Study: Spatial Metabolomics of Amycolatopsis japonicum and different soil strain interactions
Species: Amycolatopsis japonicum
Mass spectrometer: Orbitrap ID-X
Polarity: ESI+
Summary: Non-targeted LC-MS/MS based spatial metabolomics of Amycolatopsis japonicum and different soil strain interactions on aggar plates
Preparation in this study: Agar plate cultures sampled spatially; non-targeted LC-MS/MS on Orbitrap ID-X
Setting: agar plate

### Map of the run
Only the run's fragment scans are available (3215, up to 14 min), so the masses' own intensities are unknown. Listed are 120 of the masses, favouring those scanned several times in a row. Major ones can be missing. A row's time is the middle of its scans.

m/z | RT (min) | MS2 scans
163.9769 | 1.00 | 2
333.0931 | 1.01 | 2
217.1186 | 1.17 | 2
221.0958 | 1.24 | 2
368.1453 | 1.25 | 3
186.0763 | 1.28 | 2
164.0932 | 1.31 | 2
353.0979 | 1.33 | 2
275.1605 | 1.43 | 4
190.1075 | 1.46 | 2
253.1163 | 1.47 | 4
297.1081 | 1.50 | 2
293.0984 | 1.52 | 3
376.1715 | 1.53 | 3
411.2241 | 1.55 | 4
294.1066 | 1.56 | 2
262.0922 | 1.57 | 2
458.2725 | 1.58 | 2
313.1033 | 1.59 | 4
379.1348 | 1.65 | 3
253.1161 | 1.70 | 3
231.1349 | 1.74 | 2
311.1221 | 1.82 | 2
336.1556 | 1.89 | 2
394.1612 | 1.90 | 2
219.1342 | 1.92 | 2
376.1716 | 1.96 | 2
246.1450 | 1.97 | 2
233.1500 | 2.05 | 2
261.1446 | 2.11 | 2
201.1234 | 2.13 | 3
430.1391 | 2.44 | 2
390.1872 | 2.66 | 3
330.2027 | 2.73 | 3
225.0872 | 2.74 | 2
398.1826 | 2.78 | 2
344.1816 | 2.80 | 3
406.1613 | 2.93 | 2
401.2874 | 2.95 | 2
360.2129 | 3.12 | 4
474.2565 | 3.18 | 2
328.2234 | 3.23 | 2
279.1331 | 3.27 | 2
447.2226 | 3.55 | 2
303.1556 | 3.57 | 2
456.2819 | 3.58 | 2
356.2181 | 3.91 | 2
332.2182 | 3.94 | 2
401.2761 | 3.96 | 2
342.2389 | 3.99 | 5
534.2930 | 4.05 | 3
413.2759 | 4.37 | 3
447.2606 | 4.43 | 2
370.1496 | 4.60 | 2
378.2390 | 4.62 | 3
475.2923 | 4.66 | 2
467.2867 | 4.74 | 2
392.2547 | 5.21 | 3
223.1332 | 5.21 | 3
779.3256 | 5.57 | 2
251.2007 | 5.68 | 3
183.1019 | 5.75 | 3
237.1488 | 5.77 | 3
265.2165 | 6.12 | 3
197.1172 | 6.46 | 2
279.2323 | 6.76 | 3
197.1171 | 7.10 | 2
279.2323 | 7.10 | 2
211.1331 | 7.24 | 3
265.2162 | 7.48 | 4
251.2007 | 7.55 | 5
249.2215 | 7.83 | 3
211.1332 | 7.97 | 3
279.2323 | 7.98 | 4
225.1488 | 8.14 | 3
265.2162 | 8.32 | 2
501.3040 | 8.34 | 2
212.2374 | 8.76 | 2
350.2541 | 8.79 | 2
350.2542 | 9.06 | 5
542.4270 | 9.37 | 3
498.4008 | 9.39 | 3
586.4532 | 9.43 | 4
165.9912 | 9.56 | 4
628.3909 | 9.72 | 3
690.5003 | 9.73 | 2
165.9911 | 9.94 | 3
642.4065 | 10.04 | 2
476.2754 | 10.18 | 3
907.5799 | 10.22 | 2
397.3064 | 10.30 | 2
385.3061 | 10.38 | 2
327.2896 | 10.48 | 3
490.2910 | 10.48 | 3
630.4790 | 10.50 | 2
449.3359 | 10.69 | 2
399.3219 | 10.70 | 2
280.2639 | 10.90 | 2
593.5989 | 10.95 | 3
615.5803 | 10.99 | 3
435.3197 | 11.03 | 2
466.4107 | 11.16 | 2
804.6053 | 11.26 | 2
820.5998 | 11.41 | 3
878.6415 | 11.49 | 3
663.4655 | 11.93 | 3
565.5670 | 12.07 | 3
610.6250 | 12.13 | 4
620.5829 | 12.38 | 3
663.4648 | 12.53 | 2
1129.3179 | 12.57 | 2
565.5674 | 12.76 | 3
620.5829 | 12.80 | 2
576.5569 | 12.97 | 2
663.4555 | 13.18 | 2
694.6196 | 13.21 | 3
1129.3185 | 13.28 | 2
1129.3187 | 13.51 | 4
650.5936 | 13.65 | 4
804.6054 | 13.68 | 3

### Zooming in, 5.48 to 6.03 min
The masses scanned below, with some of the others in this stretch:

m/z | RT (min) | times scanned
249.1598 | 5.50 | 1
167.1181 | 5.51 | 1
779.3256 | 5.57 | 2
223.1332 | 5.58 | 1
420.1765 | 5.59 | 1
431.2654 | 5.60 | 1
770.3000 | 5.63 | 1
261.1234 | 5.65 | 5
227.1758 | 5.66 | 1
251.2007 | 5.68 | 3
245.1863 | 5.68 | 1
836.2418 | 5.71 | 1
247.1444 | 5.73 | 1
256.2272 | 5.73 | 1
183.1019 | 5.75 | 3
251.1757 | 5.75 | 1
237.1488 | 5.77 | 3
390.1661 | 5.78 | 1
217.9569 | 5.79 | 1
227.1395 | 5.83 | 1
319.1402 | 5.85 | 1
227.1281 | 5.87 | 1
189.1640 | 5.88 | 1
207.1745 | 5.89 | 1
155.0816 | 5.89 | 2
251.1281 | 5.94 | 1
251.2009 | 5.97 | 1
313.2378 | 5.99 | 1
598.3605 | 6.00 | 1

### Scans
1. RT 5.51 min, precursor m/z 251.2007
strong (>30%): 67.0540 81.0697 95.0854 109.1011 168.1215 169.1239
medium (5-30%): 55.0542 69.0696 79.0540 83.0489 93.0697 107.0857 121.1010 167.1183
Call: Composition C16H27O2+; not identified further. (p = 1.00).
Peaks: 55.0542 = C4H7+; 67.0540 = C5H7+; 69.0696 = C5H9+; 79.0540 = C6H7+; 81.0697 = C6H9+; 83.0489 = C5H7O+; 93.0697 = C7H9+; 95.0854 = C7H11+; 107.0857 = C8H11+; 109.1011 = C8H13+; 121.1010 = C9H13+

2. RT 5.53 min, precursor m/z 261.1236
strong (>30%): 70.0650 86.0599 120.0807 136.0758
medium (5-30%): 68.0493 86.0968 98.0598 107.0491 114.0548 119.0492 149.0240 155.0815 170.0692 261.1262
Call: Composition C14H17N2O3+; not identified further. (p = 1.00). Class: Carboxylic acids and derivatives.
Peaks: 68.0493 = C4H6N+; 70.0650 = C4H8N+; 86.0599 = C4H8NO+; 86.0968 = C5H12N+; 98.0598 = C5H8NO+; 107.0491 = C7H7O+; 114.0548 = C5H8NO2+; 119.0492 = C8H7O+; 120.0807 = C8H10N+; 136.0758 = C8H10NO+; 149.0240 = C8H5O3+; 155.0815 = C7H11N2O2+; 261.1262 = C14H17N2O3+ precursor

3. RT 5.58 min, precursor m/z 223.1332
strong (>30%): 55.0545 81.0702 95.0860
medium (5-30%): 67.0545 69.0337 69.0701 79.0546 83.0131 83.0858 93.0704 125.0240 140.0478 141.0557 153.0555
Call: Composition C13H19O3+; not identified further. (p = 1.00).
Peaks: 55.0545 = C4H7+; 67.0545 = C5H7+; 69.0337 = C4H5O+; 69.0701 = C5H9+; 79.0546 = C6H7+; 81.0702 = C6H9+; 83.0131 = C4H3O2+; 83.0858 = C6H11+; 93.0704 = C7H9+; 95.0860 = C7H11+; 125.0240 = C6H5O3+ (loss of C7H14)

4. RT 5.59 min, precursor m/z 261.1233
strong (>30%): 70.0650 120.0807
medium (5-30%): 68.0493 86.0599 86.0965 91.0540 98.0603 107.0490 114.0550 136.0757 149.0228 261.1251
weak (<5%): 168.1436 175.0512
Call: Composition C14H17N2O3+; not identified further. (p = 1.00). Class: Carboxylic acids and derivatives.
Peaks: 68.0493 = C4H6N+; 70.0650 = C4H8N+; 86.0599 = C4H8NO+; 86.0965 = C5H12N+; 91.0540 = C7H7+; 98.0603 = C5H8NO+; 107.0490 = C7H7O+; 114.0550 = C5H8NO2+; 120.0807 = C8H10N+; 136.0757 = C8H10NO+; 149.0228 = C8H5O3+; 261.1251 = C14H17N2O3+ precursor

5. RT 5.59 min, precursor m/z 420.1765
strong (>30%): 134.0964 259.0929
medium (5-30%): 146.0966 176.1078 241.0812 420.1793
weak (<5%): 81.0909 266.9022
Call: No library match. Candidate ion formulas, none certain: C20H26N3O7+, score 0.57. The first would be C20H25N3O7 as [M+H]+. If C20H26N3O7+: assigned ions: 259.0929 C10H15N2O6+, 241.0812 C10H13N2O5+, 176.1078 C11H14NO+, 146.0966 C10H12N+, 134.0964 C9H12N+.

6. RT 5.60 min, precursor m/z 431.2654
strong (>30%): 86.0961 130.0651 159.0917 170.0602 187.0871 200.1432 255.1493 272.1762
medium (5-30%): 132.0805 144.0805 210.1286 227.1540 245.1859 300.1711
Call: [M+H]+ of C23H34N4O4; a weak lead is CCC(C)C(NC(=O)C(N)Cc1c[nH]c2ccccc12)C(=O)NC(CC(C)C)C(=O)O or something close to it. (p = 0.53).
Ranked candidates for C23H34N4O4 [M+H]+: CCC(C)C(NC(=O)C(N)Cc1c[nH]c2ccccc12)C(=O)NC(CC(C)C)C(=O)O, p=0.13; CCC(C)C(NC(=O)C(CC(C)C)NC(=O)C(N)Cc1c[nH]c2ccccc12)C(=O)O, p=0.11; CCC(C)C(NC(=O)C(NC(=O)C(N)Cc1c[nH]c2ccccc12)C(C)CC)C(=O)O, p=0.09; CC(C)CC(NC(=O)C(CC(C)C)NC(=O)C(N)Cc1c[nH]c2ccccc12)C(=O)O, p=0.09; none of these, p=0.58
Peaks: 86.0961 = C5H12N+; 130.0651 = C9H8N+; 132.0805 = C9H10N+; 144.0805 = C10H10N+; 159.0917 = C10H11N2+; 170.0602 = C11H8NO+; 187.0871 = C11H11N2O+; 200.1432 = C14H18N+; 227.1540 = C15H19N2+; 245.1859 = C12H25N2O3+; 255.1493 = C16H19N2O+; 272.1762 = C16H22N3O+; 300.1711 = C17H22N3O2+

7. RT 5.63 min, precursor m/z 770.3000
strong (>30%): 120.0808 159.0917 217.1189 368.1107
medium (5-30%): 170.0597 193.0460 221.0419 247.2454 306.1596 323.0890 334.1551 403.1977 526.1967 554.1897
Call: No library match. No confident formula. Fragments with one fitting formula: 159.0917 C10H11N2+, 120.0808 C8H10N+. Often a marker: 159.0917 (tryptophan immonium), 120.0808 (phenylalanine immonium); isomers are possible.

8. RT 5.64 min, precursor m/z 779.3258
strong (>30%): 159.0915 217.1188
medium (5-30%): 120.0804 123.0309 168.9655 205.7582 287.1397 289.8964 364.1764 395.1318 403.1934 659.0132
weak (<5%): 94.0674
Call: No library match. No confident formula. Fragments with one fitting formula: 159.0915 C10H11N2+, 120.0804 C8H10N+. Often a marker: 159.0915 (tryptophan immonium), 120.0804 (phenylalanine immonium); isomers are possible.

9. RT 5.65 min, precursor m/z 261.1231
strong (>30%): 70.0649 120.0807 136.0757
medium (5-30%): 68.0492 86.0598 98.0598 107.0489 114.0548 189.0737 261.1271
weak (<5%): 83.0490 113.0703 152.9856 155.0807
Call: C14H17N2O3+; most likely C14H16N2O3 as [M+H]+. No structure assigned. (p = 0.94). Class: Carboxylic acids and derivatives.
Peaks: 68.0492 = C4H6N+; 70.0649 = C4H8N+; 86.0598 = C4H8NO+; 98.0598 = C5H8NO+; 107.0489 = C7H7O+; 114.0548 = C5H8NO2+; 120.0807 = C8H10N+; 136.0757 = C8H10NO+; 155.0807 = C7H11N2O2+

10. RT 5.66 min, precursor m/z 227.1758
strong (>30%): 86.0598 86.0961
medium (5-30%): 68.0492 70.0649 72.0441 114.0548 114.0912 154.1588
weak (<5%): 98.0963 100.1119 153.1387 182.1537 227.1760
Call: C12H23N2O2+; most likely C12H22N2O2 as [M+H]+. No structure assigned. (p = 0.91). Class: Carboxylic acids and derivatives.
Ranked candidates for C12H22N2O2 [M+H]+: Cyclo(L-leucyl-leucyl), CC(C)CC1NC(=O)C(CC(C)C)NC1=O, p=0.48; Cyclo-(Leu-Ile), CCC(C)C1N=C(O)C(CC(C)C)N=C1O, p=0.04; none of these, p=0.48
Peaks: 68.0492 = C4H6N+; 70.0649 = C4H8N+; 72.0441 = C3H6NO+; 86.0598 = C4H8NO+; 86.0961 = C5H12N+; 98.0963 = C6H12N+; 114.0548 = C5H8NO2+; 114.0912 = C6H12NO+; 154.1588 = C10H20N+ (loss of C2H3NO2); 182.1537 = C11H20NO+ (loss of CH3NO); 227.1760 = C12H23N2O2+ precursor

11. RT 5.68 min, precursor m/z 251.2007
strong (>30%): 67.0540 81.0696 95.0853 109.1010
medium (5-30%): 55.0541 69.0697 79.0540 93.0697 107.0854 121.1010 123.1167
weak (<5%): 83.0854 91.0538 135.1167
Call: Composition C16H27O2+; not identified further. (p = 1.00). Class: Fatty Acyls.
Peaks: 55.0541 = C4H7+; 67.0540 = C5H7+; 69.0697 = C5H9+; 79.0540 = C6H7+; 81.0696 = C6H9+; 91.0538 = C7H7+; 93.0697 = C7H9+; 95.0853 = C7H11+; 107.0854 = C8H11+; 109.1010 = C8H13+; 121.1010 = C9H13+; 123.1167 = C9H15+; 135.1167 = C10H15+

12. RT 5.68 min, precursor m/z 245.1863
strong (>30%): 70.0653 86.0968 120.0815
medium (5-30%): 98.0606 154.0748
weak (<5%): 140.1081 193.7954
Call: C12H25N2O3+; most likely C12H24N2O3 as [M+H]+. No structure assigned. (p = 0.99). Class: Carboxylic acids and derivatives.
Ranked candidates for C12H24N2O3 [M+H]+: Isoleucylisoleucine, CCC(C)C(N)C(=O)NC(C(=O)O)C(C)CC, p=0.08; H-Leu-Ile-OH, CCC(C)C(NC(=O)C(N)CC(C)C)C(=O)O, p=0.06; Leucylleucine, CC(C)CC(N)C(=O)NC(CC(C)C)C(=O)O, p=0.05; H-Ile-Leu-OH, CCC(C)C(N)C(=O)NC(CC(C)C)C(=O)O, p=0.04; none of these, p=0.77
Peaks: 70.0653 = C4H8N+; 86.0968 = C5H12N+; 98.0606 = C5H8NO+; 120.0815 = C8H10N+

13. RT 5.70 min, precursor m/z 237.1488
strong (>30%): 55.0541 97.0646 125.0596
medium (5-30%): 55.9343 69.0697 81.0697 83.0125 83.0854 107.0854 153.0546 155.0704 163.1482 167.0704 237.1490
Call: Composition C14H21O3+; not identified further. (p = 1.00). Class: Pyrans.
Peaks: 55.0541 = C4H7+; 69.0697 = C5H9+; 81.0697 = C6H9+; 83.0125 = C4H3O2+; 83.0854 = C6H11+; 97.0646 = C6H9O+; 107.0854 = C8H11+; 125.0596 = C7H9O2+; 153.0546 = C8H9O3+ (loss of C6H12); 155.0704 = C8H11O3+ (loss of C6H10); 163.1482 = C12H19+ (loss of C2H2O3); 167.0704 = C9H11O3+ (loss of C5H10); 237.1490 = C14H21O3+ precursor

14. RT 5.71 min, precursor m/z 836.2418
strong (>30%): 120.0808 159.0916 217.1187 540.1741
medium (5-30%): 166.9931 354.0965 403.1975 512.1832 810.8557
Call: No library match. No confident formula. Fragments with one fitting formula: 159.0916 C10H11N2+, 120.0808 C8H10N+. Often a marker: 159.0916 (tryptophan immonium), 120.0808 (phenylalanine immonium); isomers are possible.

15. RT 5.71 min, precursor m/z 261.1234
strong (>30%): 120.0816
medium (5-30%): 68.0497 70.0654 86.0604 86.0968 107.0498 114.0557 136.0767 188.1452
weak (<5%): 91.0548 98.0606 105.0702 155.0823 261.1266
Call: C14H17N2O3+; most likely C14H16N2O3 as [M+H]+. No structure assigned. (p = 0.92). Class: Carboxylic acids and derivatives.
Peaks: 68.0497 = C4H6N+; 70.0654 = C4H8N+; 86.0604 = C4H8NO+; 86.0968 = C5H12N+; 91.0548 = C7H7+; 98.0606 = C5H8NO+; 107.0498 = C7H7O+; 114.0557 = C5H8NO2+; 120.0816 = C8H10N+

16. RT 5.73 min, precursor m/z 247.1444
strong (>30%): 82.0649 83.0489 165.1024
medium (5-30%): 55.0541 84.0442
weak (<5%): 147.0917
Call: Composition C14H19N2O2+; not identified further. (p = 0.99).
Peaks: 55.0541 = C4H7+; 82.0649 = C5H8N+; 83.0489 = C5H7O+; 84.0442 = C4H6NO+; 165.1024 = C9H13N2O+ (loss of C5H6O)

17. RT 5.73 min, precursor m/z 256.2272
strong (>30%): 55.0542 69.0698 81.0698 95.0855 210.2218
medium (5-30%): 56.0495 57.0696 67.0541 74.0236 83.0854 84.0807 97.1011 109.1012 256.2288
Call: C15H30NO2+; most likely C15H29NO2 as [M+H]+. No structure assigned. (p = 0.86).
Ranked candidates for C15H29NO2 [M+H]+: 6-nonylpiperidine-2-carboxylic acid, CCCCCCCCCC1CCCC(C(=O)O)N1, p=0.19; CCCCCCC=CCCCCCC(N)C(=O)O (in silico), p=0.14; none of these, p=0.67
Peaks: 55.0542 = C4H7+; 56.0495 = C3H6N+; 57.0696 = C4H9+; 67.0541 = C5H7+; 69.0698 = C5H9+; 74.0236 = C2H4NO2+; 81.0698 = C6H9+; 83.0854 = C6H11+; 84.0807 = C5H10N+; 95.0855 = C7H11+; 97.1011 = C7H13+; 109.1012 = C8H13+; 210.2218 = C14H28N+ (loss of CH2O2); 256.2288 = C15H30NO2+ precursor

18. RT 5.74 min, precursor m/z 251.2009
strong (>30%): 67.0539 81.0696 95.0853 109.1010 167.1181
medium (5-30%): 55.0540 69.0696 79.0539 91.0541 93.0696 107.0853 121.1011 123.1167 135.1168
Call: Composition C16H27O2+; not identified further. (p = 1.00). Class: Fatty Acyls.
Peaks: 55.0540 = C4H7+; 67.0539 = C5H7+; 69.0696 = C5H9+; 79.0539 = C6H7+; 81.0696 = C6H9+; 91.0541 = C7H7+; 93.0696 = C7H9+; 95.0853 = C7H11+; 107.0853 = C8H11+; 109.1010 = C8H13+; 121.1011 = C9H13+; 123.1167 = C9H15+; 135.1168 = C10H15+

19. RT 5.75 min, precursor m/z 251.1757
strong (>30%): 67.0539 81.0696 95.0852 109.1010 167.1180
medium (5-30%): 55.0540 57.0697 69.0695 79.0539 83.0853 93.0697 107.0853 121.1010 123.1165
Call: C14H23N2O2+; most likely C14H22N2O2 as [M+H]+. No structure assigned. (p = 0.83).
Peaks: 55.0540 = C4H7+; 57.0697 = C4H9+; 67.0539 = C5H7+; 69.0695 = C5H9+; 79.0539 = C6H7+; 81.0696 = C6H9+; 83.0853 = C6H11+; 93.0697 = C7H9+; 95.0852 = C7H11+; 107.0853 = C8H11+; 109.1010 = C8H13+; 121.1010 = C9H13+; 123.1165 = C9H15+; 167.1180 = C9H15N2O+ (loss of C5H8O)

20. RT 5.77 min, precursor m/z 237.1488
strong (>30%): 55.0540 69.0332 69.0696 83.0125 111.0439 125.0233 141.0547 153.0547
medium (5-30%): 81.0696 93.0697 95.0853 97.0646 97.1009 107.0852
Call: Composition C14H21O3+; not identified further. (p = 1.00).
Peaks: 55.0540 = C4H7+; 69.0332 = C4H5O+; 69.0696 = C5H9+; 81.0696 = C6H9+; 83.0125 = C4H3O2+; 93.0697 = C7H9+; 95.0853 = C7H11+; 97.0646 = C6H9O+; 97.1009 = C7H13+; 107.0852 = C8H11+; 111.0439 = C6H7O2+; 125.0233 = C6H5O3+; 141.0547 = C7H9O3+ (loss of C7H12); 153.0547 = C8H9O3+ (loss of C6H12)

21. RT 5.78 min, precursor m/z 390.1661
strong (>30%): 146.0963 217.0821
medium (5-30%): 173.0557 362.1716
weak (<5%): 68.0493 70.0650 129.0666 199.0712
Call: Best ion formula, uncertain: C19H24N3O6+. (p = 0.63).
Peaks: 68.0493 = C4H6N+; 129.0666 = C5H9N2O2+; 146.0963 = C10H12N+; 173.0557 = C6H9N2O4+; 217.0821 = C8H13N2O5+; 362.1716 = C18H24N3O5+ (loss of CO)

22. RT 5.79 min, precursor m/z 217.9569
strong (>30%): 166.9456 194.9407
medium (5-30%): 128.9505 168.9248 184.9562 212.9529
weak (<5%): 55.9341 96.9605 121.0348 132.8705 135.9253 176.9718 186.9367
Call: Likely inorganic or metal-containing ion. (p = 0.80)

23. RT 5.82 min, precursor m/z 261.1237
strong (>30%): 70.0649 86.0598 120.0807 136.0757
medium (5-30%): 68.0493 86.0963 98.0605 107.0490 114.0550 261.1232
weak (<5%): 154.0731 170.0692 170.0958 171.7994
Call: Composition C14H17N2O3+; not identified further. (p = 1.00). Class: Carboxylic acids and derivatives.
Peaks: 68.0493 = C4H6N+; 70.0649 = C4H8N+; 86.0598 = C4H8NO+; 86.0963 = C5H12N+; 98.0605 = C5H8NO+; 107.0490 = C7H7O+; 114.0550 = C5H8NO2+; 120.0807 = C8H10N+; 136.0757 = C8H10NO+; 170.0958 = C12H12N+ (loss of C2H5NO3); 261.1232 = C14H17N2O3+ precursor

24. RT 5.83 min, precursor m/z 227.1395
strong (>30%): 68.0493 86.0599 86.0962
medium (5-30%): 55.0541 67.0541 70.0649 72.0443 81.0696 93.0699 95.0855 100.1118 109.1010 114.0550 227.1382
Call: [M+H]+ of C11H18N2O3. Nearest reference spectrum cyclo(L-Leu-L-4-Hyp), CC(C)CC1NC(=O)C2CC(O)CN2C1=O; the fit is partial, so an isomer is as likely.
Peaks: 67.0541 = C5H7+; 68.0493 = C4H6N+; 70.0649 = C4H8N+; 72.0443 = C3H6NO+; 81.0696 = C6H9+; 86.0599 = C4H8NO+; 86.0962 = C5H12N+; 93.0699 = C7H9+; 114.0550 = C5H8NO2+; 227.1382 = C11H19N2O3+ precursor

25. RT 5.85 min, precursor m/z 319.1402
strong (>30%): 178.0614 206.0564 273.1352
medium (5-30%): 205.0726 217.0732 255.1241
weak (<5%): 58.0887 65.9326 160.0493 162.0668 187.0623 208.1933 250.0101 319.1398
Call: C15H19N4O4+; most likely C15H18N4O4 as [M+H]+. No structure assigned. (p = 0.94).
Ranked candidates for C15H18N4O4 [M+H]+: CCC(C)C(NC(=O)c1ccc2nc(C)[nH]c(=O)c2n1)C(=O)O (in silico), p=0.15; none of these, p=0.85
Peaks: 162.0668 = C8H8N3O+; 178.0614 = C8H8N3O2+; 205.0726 = C9H9N4O2+; 206.0564 = C9H8N3O3+; 217.0732 = C12H11NO3+•; 255.1241 = C14H15N4O+ (loss of CH2O2 + H2O); 273.1352 = C14H17N4O2+ (loss of CH2O2); 319.1398 = C15H19N4O4+ precursor

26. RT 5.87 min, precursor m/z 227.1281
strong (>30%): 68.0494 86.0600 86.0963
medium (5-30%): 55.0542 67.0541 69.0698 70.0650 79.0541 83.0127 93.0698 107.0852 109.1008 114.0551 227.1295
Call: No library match. No confident formula. Fragments with one fitting formula: 109.1008 C8H13+, 107.0852 C8H11+, 93.0698 C7H9+, 86.0963 C5H12N+, 83.0127 C4H3O2+, 79.0541 C6H7+, 70.0650 C4H8N+, 69.0698 C5H9+, 68.0494 C4H6N+, 67.0541 C5H7+, 55.0542 C4H7+. Often a marker: 86.0963 (leucine or isoleucine immonium); isomers are possible.

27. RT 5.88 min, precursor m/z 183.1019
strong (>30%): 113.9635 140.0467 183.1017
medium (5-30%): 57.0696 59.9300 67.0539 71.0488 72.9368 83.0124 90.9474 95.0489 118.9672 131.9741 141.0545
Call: C10H15O3+; most likely C10H14O3 as [M+H]+. No structure assigned. (p = 0.95). Class: Pyrans.
Ranked candidates for C10H14O3 [M+H]+: Germicidin I, Cc1c(O)cc(CC(C)C)oc1=O, p=0.11; Germicidin J, CCCCc1cc(O)c(C)c(=O)o1, p=0.07; none of these, p=0.82
Peaks: 57.0696 = C4H9+; 67.0539 = C5H7+; 71.0488 = C4H7O+; 83.0124 = C4H3O2+; 95.0489 = C6H7O+ (loss of C4H8O2); 140.0467 = C7H8O3+•; 141.0545 = C7H9O3+ (loss of C3H6); 183.1017 = C10H15O3+ precursor

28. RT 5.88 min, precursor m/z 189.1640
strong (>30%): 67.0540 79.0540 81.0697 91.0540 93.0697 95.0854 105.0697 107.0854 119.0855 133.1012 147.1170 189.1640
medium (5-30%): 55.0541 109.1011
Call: Composition C14H21+; not identified further. (p = 1.00).
Peaks: 55.0541 = C4H7+; 67.0540 = C5H7+; 79.0540 = C6H7+; 81.0697 = C6H9+; 91.0540 = C7H7+ (loss of C7H14); 93.0697 = C7H9+ (loss of C7H12); 95.0854 = C7H11+ (loss of C7H10); 105.0697 = C8H9+ (loss of C6H12); 107.0854 = C8H11+ (loss of C6H10); 109.1011 = C8H13+ (loss of C6H8); 119.0855 = C9H11+ (loss of C5H10); 133.1012 = C10H13+ (loss of C4H8); 147.1170 = C11H15+ (loss of C3H6); 189.1640 = C14H21+ precursor

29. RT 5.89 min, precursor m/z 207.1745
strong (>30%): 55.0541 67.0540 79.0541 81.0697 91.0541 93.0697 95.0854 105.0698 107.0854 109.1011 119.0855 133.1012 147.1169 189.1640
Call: Composition C14H23O+; not identified further. (p = 1.00).
Peaks: 55.0541 = C4H7+; 67.0540 = C5H7+; 79.0541 = C6H7+; 81.0697 = C6H9+; 91.0541 = C7H7+; 93.0697 = C7H9+; 95.0854 = C7H11+; 105.0698 = C8H9+; 107.0854 = C8H11+; 109.1011 = C8H13+ (loss of C6H10O); 119.0855 = C9H11+ (loss of C5H12O); 133.1012 = C10H13+ (loss of C4H10O); 147.1169 = C11H15+ (loss of C3H8O); 189.1640 = C14H21+ (loss of H2O)

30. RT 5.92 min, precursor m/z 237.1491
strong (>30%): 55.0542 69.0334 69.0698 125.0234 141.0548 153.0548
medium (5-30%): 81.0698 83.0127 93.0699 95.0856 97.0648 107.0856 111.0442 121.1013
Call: Composition C14H21O3+; not identified further. (p = 1.00).
Peaks: 55.0542 = C4H7+; 69.0334 = C4H5O+; 69.0698 = C5H9+; 81.0698 = C6H9+; 83.0127 = C4H3O2+; 93.0699 = C7H9+; 95.0856 = C7H11+; 97.0648 = C6H9O+; 107.0856 = C8H11+; 111.0442 = C6H7O2+; 121.1013 = C9H13+; 125.0234 = C6H5O3+; 141.0548 = C7H9O3+ (loss of C7H12); 153.0548 = C8H9O3+ (loss of C6H12)

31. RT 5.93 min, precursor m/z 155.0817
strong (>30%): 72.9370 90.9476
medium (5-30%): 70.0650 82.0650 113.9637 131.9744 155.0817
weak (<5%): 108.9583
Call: Best ion formula, uncertain: C7H11N2O2+. Some main peaks are unassigned, so the spectrum may be mixed.

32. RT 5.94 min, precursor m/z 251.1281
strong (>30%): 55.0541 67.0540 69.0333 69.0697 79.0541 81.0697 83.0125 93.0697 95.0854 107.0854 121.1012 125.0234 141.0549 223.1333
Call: Composition C14H19O4+; not identified further. (p = 0.98).
Peaks: 55.0541 = C4H7+; 67.0540 = C5H7+; 69.0333 = C4H5O+; 69.0697 = C5H9+; 79.0541 = C6H7+; 81.0697 = C6H9+; 83.0125 = C4H3O2+; 93.0697 = C7H9+; 95.0854 = C7H11+; 107.0854 = C8H11+; 121.1012 = C9H13+; 125.0234 = C6H5O3+; 141.0549 = C7H9O3+; 223.1333 = C13H19O3+ (loss of CO)

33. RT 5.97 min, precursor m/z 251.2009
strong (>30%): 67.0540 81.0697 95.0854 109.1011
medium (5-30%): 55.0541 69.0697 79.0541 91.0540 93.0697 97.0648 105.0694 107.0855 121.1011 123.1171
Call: Composition C16H27O2+; not identified further. (p = 1.00).
Peaks: 55.0541 = C4H7+; 67.0540 = C5H7+; 69.0697 = C5H9+; 79.0541 = C6H7+; 81.0697 = C6H9+; 91.0540 = C7H7+; 93.0697 = C7H9+; 95.0854 = C7H11+; 97.0648 = C6H9O+; 105.0694 = C8H9+; 107.0855 = C8H11+; 109.1011 = C8H13+; 121.1011 = C9H13+; 123.1171 = C9H15+

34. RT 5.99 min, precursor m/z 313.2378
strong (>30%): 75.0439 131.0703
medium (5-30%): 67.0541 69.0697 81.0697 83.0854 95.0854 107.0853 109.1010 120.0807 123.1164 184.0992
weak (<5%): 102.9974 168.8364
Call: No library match. Candidate ion formulas, none certain: C18H33O4+, score 0.80. The first would be C18H32O4 as [M+H]+. If C18H33O4+: peaks explained: 131.0703 C6H11O3+, 123.1164 C9H15+, 109.1010 C8H13+, 107.0853 C8H11+, 95.0854 C7H11+, 83.0854 C6H11+, 81.0697 C6H9+, 75.0439 C3H7O2+, 69.0697 C5H9+, 67.0541 C5H7+.

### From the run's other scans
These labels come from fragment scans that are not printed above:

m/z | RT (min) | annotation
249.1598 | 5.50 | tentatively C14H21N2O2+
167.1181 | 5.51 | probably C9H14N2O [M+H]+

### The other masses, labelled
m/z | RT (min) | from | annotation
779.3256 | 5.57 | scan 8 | unknown
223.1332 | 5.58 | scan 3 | C13H19O3+
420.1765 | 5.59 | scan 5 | unknown
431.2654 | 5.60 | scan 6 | tentatively CCC(C)C(NC(=O)C(N)Cc1c[nH]c2ccccc12)C(=O)NC(CC(C)C)C(=O)O or an isomer, C23H34N4O4 [M+H]+
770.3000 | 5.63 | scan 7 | unknown
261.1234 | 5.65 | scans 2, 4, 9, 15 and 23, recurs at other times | probably C14H16N2O3 [M+H]+ (perhaps background, or a peak's tail)
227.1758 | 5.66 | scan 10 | probably C12H22N2O2 [M+H]+
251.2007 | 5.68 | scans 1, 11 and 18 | C16H27O2+
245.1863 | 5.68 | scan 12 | probably C12H24N2O3 [M+H]+
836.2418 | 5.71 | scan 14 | unknown
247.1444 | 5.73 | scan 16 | C14H19N2O2+
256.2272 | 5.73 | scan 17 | probably C15H29NO2 [M+H]+
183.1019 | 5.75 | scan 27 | probably C10H14O3 [M+H]+
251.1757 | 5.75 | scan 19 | probably C14H22N2O2 [M+H]+
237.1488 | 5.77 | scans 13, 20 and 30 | C14H21O3+
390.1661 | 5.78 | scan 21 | tentatively C19H24N3O6+
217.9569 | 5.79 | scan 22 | probably an inorganic or metal-containing ion
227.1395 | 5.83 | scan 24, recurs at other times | tentatively cyclo(L-Leu-L-4-Hyp) or an isomer, C11H18N2O3 [M+H]+ (perhaps background, or a peak's tail)
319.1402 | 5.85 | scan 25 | probably C15H18N4O4 [M+H]+
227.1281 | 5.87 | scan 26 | unknown
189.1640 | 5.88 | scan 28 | C14H21+
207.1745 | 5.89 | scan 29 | C14H23O+
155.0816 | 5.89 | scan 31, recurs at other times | tentatively C7H11N2O2+ (the spectrum may be mixed) (perhaps background, or a peak's tail)
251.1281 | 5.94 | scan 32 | C14H19O4+
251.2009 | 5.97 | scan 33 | C16H27O2+
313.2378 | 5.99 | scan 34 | unknown
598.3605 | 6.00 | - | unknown